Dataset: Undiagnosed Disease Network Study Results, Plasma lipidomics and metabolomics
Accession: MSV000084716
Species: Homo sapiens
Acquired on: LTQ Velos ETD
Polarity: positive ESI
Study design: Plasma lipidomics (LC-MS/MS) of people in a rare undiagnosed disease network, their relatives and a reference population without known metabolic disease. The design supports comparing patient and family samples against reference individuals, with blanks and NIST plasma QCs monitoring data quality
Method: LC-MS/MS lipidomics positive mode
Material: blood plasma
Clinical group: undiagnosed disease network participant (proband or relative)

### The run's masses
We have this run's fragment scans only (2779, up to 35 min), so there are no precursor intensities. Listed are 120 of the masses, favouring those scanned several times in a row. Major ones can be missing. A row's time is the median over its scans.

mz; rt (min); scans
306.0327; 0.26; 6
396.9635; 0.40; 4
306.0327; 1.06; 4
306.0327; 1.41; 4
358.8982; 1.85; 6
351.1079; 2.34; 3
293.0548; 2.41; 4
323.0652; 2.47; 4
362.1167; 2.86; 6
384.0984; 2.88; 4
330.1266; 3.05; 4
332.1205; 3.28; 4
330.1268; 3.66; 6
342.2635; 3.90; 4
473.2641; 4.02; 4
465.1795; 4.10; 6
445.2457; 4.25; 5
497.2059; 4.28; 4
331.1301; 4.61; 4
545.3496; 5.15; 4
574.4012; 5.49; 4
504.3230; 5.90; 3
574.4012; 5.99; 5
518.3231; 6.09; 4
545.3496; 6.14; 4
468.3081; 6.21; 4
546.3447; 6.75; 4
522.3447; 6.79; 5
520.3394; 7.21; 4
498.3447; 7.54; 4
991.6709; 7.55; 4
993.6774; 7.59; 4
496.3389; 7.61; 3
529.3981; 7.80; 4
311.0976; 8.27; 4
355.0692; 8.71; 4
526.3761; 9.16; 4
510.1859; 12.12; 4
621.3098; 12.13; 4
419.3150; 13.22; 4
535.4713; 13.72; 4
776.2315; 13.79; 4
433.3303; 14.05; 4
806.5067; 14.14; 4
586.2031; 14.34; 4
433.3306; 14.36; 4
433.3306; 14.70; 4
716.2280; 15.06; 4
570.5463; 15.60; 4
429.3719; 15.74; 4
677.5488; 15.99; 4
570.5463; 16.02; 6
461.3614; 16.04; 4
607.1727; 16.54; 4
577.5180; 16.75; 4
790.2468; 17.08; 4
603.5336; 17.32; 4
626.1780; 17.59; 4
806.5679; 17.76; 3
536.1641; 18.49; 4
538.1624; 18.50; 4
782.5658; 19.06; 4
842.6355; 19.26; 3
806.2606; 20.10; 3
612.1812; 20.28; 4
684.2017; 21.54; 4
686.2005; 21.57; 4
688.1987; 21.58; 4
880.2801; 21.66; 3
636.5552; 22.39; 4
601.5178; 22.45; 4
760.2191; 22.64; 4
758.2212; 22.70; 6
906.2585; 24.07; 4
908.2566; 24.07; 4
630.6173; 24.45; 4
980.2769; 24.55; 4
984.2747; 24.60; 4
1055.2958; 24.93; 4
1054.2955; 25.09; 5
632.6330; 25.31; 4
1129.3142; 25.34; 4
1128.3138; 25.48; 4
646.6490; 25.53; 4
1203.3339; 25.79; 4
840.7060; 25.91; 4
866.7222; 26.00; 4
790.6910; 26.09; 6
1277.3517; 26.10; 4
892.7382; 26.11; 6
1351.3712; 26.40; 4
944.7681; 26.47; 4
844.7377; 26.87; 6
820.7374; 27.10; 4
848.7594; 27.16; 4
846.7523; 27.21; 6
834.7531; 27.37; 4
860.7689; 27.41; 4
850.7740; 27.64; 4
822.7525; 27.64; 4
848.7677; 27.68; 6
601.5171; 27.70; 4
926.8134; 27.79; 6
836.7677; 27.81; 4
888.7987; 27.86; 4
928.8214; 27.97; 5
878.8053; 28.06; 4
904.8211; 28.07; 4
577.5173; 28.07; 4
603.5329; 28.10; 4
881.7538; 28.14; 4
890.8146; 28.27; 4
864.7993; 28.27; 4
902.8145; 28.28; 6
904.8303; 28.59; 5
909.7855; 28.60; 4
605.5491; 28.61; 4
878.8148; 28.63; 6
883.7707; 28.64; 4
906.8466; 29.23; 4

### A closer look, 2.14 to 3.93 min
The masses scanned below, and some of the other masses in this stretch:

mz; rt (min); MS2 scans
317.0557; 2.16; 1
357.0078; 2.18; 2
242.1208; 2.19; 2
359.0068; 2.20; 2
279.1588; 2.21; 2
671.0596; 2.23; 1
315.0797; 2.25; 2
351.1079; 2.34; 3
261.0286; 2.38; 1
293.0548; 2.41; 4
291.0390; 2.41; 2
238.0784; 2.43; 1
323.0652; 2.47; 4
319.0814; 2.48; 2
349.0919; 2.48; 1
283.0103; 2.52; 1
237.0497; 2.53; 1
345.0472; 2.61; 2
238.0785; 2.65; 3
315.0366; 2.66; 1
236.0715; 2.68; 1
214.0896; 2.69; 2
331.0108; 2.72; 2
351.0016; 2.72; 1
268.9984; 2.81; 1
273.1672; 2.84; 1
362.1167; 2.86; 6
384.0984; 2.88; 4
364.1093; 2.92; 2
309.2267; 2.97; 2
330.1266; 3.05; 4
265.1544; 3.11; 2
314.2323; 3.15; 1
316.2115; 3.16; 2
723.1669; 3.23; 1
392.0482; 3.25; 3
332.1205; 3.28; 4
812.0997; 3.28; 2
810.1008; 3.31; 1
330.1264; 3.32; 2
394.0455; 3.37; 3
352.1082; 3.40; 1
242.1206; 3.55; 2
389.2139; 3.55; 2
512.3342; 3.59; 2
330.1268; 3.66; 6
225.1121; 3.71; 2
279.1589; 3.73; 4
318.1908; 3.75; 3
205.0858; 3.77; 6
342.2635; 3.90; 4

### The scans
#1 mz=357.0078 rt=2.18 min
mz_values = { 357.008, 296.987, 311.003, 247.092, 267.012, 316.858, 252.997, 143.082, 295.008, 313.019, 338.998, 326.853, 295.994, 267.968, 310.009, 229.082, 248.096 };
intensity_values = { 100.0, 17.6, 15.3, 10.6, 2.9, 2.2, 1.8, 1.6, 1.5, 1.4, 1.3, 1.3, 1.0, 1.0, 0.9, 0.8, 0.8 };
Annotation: Losses from the precursor: CH2O2 to 311.003, C2H4O2 to 296.987. By mass alone: 143.082 C6H11N2O2+.

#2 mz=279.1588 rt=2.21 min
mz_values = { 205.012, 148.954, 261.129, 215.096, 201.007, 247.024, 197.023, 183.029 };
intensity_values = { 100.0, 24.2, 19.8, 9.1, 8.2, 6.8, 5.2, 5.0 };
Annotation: Composition C16H23O4+; not identified further. This scan alone may not settle the call. Much of the strong signal is not assigned to this ion.

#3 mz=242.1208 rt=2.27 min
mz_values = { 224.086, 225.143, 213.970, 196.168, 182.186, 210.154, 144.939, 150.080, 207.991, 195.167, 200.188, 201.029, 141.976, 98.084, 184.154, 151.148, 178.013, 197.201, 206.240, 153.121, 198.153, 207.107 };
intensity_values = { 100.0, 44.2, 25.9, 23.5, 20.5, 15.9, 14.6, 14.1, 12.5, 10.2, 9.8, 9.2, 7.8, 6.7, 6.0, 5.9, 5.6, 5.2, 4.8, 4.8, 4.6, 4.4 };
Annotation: Ion formula probably C12H20NO2S+. This scan alone may not settle the call. Much of the strong signal is not assigned to this ion.

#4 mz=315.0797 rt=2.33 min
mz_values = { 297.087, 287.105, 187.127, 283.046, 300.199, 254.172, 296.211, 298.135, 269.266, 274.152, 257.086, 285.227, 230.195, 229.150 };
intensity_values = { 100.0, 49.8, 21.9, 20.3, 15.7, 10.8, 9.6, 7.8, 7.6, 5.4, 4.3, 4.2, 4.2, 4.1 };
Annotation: Ion formula probably C10H16N2NaO8+. Another ion of the same compound would help confirm this. Much of the strong signal is not assigned to this ion.

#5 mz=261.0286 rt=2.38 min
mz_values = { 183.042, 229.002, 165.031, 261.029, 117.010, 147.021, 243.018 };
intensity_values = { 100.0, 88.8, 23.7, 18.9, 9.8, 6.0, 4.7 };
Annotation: Reads as metal adduct ion. Estimated probability 0.72.

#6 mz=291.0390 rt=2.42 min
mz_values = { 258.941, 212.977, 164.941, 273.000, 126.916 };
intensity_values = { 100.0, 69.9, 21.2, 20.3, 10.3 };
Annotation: Reads as inorganic or metal-containing ion. Estimated probability 0.65.

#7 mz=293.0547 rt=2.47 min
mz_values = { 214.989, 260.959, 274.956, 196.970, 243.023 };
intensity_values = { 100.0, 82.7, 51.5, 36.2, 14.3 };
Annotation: Reads as inorganic or metal-containing ion. This scan alone may not settle the call. Estimated probability 0.78.

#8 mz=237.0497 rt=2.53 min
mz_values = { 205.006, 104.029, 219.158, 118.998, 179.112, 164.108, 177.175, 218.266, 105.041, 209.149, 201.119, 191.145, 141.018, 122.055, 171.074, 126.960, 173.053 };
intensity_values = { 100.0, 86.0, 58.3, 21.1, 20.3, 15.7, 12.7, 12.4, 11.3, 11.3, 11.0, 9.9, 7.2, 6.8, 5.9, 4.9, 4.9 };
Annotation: By mass alone: 141.018 C6H5O4+.

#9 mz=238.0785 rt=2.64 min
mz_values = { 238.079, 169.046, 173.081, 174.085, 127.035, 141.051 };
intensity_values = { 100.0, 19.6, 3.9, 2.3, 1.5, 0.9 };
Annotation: Assigned product ions: 169.046 C9H7F2O+, 141.051 C8H7F2+, 127.035 C7H5F2+. [M+H]+ of C11H9F2N3O; best candidate, uncertain: Fc1ccc(C2(Cn3cncn3)CO2)c(F)c1. Estimated probability 0.61.
Candidates for C11H9F2N3O [M+H]+, with the chance of each: 0.61 Fc1ccc(C2(Cn3cncn3)CO2)c(F)c1 | 0.39 other

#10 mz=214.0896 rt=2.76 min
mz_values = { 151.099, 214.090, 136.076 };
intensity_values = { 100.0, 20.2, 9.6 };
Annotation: Ion C10H16NO2S+, likely [M+H]+ of C10H15NO2S; structure open. Estimated probability 0.96. Class: Pyridines and derivatives.
Candidates for C10H15NO2S [M+H]+, with the chance of each: 0.15 4-methoxy-3,5-dimethyl-2-(methylsulfinylmethyl)pyridine, COc1c(C)cnc(CS(C)=O)c1C | 0.85 other

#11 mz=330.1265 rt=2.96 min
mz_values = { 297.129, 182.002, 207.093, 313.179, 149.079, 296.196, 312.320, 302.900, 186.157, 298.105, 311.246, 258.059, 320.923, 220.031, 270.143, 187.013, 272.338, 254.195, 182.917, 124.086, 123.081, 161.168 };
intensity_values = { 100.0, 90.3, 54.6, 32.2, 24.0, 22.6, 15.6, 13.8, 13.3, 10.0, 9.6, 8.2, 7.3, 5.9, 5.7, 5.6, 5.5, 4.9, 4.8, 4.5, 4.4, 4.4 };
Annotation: Fragments: 258.059 C14H12NO2S+, 207.093 C14H11N2+, 182.002 C6H4N3O2S+, 124.086 C6H10N3+. Ion formula probably C17H20N3O2S+.

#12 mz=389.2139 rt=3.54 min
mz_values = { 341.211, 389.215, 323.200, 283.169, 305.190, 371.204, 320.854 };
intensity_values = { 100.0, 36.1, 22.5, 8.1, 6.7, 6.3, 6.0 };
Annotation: Losses from the precursor: CH4S to 341.211. Fragment formulas: 341.211 C22H29O3+, 323.200 C22H27O2+, 283.169 C19H23O2+. [M+H]+ of C23H32O3S; best candidate, uncertain: 7-thiomethylspironolactone, CSC1CC2=CC(=O)CCC2(C)C2CCC3(C)C(CCC34CCC(=O)O4)C12. Estimated probability 0.53.
Candidates for C23H32O3S [M+H]+, with the chance of each: 0.53 7-thiomethylspironolactone, CSC1CC2=CC(=O)CCC2(C)C2CCC3(C)C(CCC34CCC(=O)O4)C12 | 0.11 CSC1CC(=O)C=C2CCC3C(CCC4(C)C3CCC43CCC(=O)O3)C21C | 0.36 other

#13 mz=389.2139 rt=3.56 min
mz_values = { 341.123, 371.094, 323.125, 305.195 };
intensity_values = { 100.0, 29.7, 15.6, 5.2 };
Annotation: Composition C23H33O3S+; not identified further. This scan alone may not settle the call. Much of the strong signal is not assigned to this ion.

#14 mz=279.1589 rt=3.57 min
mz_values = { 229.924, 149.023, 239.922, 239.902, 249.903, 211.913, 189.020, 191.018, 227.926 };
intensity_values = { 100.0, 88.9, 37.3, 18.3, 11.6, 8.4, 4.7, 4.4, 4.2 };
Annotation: Ion formula probably C16H23O4+.

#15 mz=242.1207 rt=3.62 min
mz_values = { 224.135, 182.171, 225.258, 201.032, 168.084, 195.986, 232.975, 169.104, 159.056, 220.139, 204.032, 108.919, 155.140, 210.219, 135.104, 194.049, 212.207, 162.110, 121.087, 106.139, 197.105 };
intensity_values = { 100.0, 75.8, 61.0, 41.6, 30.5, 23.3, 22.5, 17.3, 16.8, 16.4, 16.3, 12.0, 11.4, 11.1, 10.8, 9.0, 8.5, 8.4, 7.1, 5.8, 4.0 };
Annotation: Ion formula probably C12H20NO2S+. This scan alone may not settle the call. Much of the strong signal is not assigned to this ion.

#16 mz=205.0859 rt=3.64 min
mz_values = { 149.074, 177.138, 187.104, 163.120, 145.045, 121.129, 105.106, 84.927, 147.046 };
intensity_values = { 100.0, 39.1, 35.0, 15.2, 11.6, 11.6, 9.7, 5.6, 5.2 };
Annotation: Ion formula probably C12H13O3+. This scan alone may not settle the call. Much of the strong signal is not assigned to this ion.

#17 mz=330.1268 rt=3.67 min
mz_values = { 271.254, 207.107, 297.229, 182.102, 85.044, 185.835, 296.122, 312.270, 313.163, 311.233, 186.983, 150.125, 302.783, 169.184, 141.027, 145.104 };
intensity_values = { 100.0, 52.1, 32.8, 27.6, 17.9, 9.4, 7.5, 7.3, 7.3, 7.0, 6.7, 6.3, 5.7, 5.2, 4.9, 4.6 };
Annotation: Composition C17H20N3O2S+; not identified further. This scan alone may not settle the call. Much of the strong signal is not assigned to this ion.

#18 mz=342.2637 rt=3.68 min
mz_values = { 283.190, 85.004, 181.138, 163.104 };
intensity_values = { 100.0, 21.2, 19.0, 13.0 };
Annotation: Losses from the precursor: C3H9N to 283.190. Ion formula probably C19H36NO4+. Estimated probability 0.72.

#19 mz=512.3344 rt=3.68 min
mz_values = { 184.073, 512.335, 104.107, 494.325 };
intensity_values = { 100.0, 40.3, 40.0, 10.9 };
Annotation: Losses from the precursor: H2O to 494.325. Fragment formulas: 184.073 C5H15NO4P+, 104.107 C5H14NO+. A weak lead: LPC 16:0;O, C24H50NO8P, [M+H]+. Estimated probability 0.99.

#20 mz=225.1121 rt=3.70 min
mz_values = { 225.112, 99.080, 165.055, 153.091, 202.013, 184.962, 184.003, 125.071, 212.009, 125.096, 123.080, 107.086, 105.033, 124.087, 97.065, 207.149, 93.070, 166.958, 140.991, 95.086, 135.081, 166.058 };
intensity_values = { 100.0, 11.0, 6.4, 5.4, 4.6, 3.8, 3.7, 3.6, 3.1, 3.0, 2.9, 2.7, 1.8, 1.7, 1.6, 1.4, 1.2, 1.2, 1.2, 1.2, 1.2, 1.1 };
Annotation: Losses from the precursor: C5H8O4 to 93.070. Ion C12H17O4+, likely [M+H]+ of C12H16O4; structure open. This scan alone may not settle the call. Estimated probability 0.89.

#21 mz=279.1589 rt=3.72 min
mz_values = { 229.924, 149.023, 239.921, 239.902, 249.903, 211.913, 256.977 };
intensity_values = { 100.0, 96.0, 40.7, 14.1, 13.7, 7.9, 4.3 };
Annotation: Ion formula probably C16H23O4+. Much of the strong signal is not assigned to this ion.

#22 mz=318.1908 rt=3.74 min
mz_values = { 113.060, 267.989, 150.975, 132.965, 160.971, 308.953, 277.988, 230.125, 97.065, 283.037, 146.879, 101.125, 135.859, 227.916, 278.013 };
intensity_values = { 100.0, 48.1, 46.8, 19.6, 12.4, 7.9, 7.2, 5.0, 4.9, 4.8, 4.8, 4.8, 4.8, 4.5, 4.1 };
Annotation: Composition C15H28NO6+; not identified further. This scan alone may not settle the call.

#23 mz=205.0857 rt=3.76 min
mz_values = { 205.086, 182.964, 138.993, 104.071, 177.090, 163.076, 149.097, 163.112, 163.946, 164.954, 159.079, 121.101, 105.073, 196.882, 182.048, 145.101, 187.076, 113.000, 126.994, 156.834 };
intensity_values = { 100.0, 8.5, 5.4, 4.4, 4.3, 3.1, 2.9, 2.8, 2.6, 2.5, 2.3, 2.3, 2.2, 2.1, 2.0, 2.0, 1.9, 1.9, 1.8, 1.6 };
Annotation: Losses from the precursor: H2O to 187.076, CO to 177.090, C2H2O to 163.076. Composition C12H13O3+; not identified further. This scan alone may not settle the call.

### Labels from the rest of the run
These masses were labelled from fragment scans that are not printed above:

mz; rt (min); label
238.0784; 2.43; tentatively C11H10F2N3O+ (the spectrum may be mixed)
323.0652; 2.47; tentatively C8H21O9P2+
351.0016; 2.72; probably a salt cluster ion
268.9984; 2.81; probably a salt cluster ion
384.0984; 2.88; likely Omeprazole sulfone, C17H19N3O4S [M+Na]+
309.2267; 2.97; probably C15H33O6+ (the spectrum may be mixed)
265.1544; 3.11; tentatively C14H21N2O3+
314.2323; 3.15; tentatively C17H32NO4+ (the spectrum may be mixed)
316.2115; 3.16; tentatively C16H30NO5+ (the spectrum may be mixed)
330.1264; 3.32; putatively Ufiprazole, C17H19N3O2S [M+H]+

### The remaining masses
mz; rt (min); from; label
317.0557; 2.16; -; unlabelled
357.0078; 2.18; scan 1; unlabelled
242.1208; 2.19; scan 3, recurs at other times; tentatively C12H20NO2S+ (the spectrum may be mixed) (perhaps background, or a peak's tail)
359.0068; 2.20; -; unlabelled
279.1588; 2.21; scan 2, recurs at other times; probably C16H23O4+ (the spectrum may be mixed) (perhaps background, or a peak's tail)
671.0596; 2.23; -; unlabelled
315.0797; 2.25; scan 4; tentatively C10H16N2NaO8+ (the spectrum may be mixed)
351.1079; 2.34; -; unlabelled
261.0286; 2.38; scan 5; probably a metal adduct ion
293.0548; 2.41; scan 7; probably an inorganic or metal-containing ion
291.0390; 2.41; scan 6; probably an inorganic or metal-containing ion
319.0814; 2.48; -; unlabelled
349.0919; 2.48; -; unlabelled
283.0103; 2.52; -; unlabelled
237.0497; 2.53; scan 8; unlabelled
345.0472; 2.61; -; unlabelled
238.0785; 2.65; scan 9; tentatively Fc1ccc(C2(Cn3cncn3)CO2)c(F)c1, C11H9F2N3O [M+H]+
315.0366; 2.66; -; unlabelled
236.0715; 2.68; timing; probably [M+Na]+ of the molecule that gives 214.0896 (C10H15NO2S)
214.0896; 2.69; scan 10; probably C10H15NO2S [M+H]+
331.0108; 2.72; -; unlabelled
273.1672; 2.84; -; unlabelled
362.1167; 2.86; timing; probably [M+H]+ of the molecule that gives 384.0984 (likely Omeprazole sulfone)
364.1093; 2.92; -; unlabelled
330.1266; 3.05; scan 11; tentatively C17H20N3O2S+
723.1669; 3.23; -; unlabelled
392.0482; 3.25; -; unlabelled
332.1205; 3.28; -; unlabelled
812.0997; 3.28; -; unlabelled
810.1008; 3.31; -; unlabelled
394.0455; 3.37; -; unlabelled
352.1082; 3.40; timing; probably [M+Na]+ of the molecule that gives 330.1264 (putatively Ufiprazole)
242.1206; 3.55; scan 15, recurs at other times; tentatively C12H20NO2S+ (the spectrum may be mixed) (perhaps background, or a peak's tail)
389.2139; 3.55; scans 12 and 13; tentatively 7-thiomethylspironolactone, C23H32O3S [M+H]+
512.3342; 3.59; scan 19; tentatively LPC 16:0;O, C24H50NO8P [M+H]+
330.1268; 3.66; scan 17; probably C17H20N3O2S+ (the spectrum may be mixed)
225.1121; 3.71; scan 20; probably C12H16O4 [M+H]+
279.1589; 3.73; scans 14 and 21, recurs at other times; tentatively C16H23O4+ (perhaps background, or a peak's tail)
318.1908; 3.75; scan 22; probably C15H28NO6+
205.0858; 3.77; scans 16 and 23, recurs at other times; tentatively C12H13O3+ (the spectrum may be mixed) (perhaps background, or a peak's tail)
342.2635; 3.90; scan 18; tentatively C19H36NO4+

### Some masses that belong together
- At 2.69 min, 2 masses probably come from one molecule, C10H15NO2S: 214.0896 [M+H]+ and 236.0715 [M+Na]+.
- At 2.88 min, 2 masses probably come from one molecule, likely Omeprazole sulfone (C17H19N3O4S): 384.0984 [M+Na]+ and 362.1167 [M+H]+.
- At 3.32 min, 2 masses probably come from one molecule, putatively Ufiprazole (C17H19N3O2S): 330.1264 [M+H]+ and 352.1082 [M+Na]+.